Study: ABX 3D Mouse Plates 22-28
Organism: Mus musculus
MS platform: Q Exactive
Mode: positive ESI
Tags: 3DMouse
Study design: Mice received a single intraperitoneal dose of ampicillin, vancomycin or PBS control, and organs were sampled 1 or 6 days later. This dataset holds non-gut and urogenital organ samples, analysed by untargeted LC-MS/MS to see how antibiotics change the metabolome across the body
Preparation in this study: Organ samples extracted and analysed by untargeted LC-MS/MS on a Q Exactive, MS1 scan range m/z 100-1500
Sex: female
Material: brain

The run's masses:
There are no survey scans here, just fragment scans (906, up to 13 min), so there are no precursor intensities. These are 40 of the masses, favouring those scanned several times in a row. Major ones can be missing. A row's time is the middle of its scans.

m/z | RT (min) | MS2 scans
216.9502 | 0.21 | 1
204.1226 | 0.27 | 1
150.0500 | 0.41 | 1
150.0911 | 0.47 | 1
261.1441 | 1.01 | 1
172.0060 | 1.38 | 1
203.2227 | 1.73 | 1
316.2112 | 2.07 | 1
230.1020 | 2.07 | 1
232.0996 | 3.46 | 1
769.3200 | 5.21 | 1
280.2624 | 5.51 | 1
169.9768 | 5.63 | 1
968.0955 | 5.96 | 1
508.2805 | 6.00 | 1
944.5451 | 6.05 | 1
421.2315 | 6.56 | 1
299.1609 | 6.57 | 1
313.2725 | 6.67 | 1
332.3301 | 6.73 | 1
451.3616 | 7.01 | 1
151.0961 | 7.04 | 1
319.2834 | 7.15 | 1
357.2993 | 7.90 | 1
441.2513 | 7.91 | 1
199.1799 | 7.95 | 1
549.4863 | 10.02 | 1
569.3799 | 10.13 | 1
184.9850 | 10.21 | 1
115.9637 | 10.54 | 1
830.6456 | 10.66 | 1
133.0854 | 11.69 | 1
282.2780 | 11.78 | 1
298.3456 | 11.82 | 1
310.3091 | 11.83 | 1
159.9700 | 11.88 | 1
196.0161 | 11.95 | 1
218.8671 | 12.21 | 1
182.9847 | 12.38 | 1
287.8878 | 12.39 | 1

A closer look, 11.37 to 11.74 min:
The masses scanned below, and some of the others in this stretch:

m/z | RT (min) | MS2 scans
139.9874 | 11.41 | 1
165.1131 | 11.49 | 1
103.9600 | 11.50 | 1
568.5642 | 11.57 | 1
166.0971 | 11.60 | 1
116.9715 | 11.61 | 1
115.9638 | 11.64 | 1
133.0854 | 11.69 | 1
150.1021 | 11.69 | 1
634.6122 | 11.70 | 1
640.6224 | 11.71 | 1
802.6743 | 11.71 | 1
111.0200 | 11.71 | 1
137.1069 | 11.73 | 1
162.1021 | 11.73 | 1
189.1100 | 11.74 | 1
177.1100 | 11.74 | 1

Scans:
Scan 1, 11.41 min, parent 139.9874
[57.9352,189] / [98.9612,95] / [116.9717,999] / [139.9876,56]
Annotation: Likely inorganic or metal-containing ion. Estimated probability 0.80.

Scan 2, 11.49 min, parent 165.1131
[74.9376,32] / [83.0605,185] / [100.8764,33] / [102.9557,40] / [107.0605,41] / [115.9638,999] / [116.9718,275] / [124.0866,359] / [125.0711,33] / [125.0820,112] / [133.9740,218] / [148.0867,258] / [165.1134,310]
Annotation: Ion formula probably C8H13N4+. This scan alone may not settle the call. Some main peaks are unassigned, so the spectrum may be mixed.

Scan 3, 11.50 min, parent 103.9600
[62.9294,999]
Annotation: Likely inorganic or metal-containing ion. Estimated probability 0.65.

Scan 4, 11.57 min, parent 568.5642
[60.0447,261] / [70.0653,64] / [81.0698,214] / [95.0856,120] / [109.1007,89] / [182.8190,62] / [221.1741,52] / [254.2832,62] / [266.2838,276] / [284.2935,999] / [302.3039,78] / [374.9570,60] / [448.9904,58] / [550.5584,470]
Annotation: Ion C36H74NO3+, likely [M+H]+ of C36H73NO3; structure open. Estimated probability 0.95. Class: Sphingolipids.
Fragment ions:
- 60.0447 = C2H6NO+
- 70.0653 = C4H8N+
- 81.0698 = C6H9+
- 95.0856 = C7H11+
- 109.1007 = C8H13+
- 254.2832 = C17H36N+
- 266.2838 = C18H36N+
- 284.2935 = C18H38NO+
- 302.3039 = C18H40NO2+

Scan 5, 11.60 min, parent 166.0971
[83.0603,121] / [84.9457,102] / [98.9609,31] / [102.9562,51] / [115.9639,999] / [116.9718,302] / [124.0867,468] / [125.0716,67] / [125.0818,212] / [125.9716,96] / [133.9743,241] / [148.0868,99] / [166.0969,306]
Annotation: Ion formula C8H12N3O+; adduct and structure open. This scan alone may not settle the call. Some main peaks are unassigned, so the spectrum may be mixed.

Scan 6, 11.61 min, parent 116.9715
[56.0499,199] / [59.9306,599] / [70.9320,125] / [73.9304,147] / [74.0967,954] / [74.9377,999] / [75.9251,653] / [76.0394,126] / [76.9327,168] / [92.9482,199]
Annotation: Likely inorganic or metal-containing ion. Estimated probability 0.80.

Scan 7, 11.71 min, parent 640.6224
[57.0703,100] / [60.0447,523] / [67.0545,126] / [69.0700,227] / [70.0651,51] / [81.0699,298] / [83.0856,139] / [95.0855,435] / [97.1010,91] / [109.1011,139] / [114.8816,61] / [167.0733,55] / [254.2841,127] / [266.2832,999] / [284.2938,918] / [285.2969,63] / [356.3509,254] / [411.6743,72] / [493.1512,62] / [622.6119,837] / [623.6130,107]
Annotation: Ion C40H82NO4+, likely [M+H]+ of C40H81NO4; structure open. Estimated probability 0.95.
Fragment ions:
- 57.0703 = C4H9+
- 60.0447 = C2H6NO+
- 67.0545 = C5H7+
- 69.0700 = C5H9+
- 70.0651 = C4H8N+
- 81.0699 = C6H9+
- 83.0856 = C6H11+
- 95.0855 = C7H11+
- 97.1010 = C7H13+
- 109.1011 = C8H13+
- 254.2841 = C17H36N+
- 266.2832 = C18H36N+
- 284.2938 = C18H38NO+
- 356.3509 = C22H46NO2+
- 622.6119 = C40H80NO3+ loss of H2O

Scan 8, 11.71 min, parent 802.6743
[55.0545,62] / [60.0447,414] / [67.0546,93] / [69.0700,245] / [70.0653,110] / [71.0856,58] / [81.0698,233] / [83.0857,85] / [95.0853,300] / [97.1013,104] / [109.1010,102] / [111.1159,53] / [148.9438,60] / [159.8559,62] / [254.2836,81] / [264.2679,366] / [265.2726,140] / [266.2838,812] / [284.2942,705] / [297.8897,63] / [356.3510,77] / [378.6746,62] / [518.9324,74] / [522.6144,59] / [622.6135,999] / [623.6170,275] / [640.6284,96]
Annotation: Lipid HexCer 40:0;O3 (C46H91NO9, [M+H]+); chains and positions are not fixed. Estimated probability 0.93.
Fragment ions:
- 55.0545 = C4H7+
- 60.0447 = C2H6NO+
- 67.0546 = C5H7+
- 69.0700 = C5H9+
- 70.0653 = C4H8N+
- 71.0856 = C5H11+
- 81.0698 = C6H9+
- 83.0857 = C6H11+
- 95.0853 = C7H11+
- 97.1013 = C7H13+
- 109.1010 = C8H13+
- 111.1159 = C8H15+
- 254.2836 = C17H36N+
- 264.2679 = C18H34N+
- 266.2838 = C18H36N+
- 284.2942 = C18H38NO+
- 356.3510 = C22H46NO2+
- 622.6135 = C40H80NO3+

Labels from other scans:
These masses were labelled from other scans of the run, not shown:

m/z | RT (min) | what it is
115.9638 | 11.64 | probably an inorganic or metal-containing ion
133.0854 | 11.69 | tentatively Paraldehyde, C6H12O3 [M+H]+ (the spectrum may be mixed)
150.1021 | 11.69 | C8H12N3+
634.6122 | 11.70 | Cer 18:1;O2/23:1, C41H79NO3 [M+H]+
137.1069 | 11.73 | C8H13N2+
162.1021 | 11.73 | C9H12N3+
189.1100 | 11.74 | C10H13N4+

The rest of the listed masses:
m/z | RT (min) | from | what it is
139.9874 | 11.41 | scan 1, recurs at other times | probably an inorganic or metal-containing ion (perhaps background, or a peak's tail)
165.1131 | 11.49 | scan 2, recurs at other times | tentatively C8H13N4+ (the spectrum may be mixed) (perhaps background, or a peak's tail)
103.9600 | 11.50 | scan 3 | probably an inorganic or metal-containing ion
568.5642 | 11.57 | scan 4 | probably C36H73NO3 [M+H]+
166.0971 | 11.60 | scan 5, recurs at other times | probably C8H12N3O+ (the spectrum may be mixed) (perhaps background, or a peak's tail)
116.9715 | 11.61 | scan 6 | probably an inorganic or metal-containing ion
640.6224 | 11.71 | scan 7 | probably C40H81NO4 [M+H]+
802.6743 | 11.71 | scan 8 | HexCer 40:0;O3, C46H91NO9 [M+H]+
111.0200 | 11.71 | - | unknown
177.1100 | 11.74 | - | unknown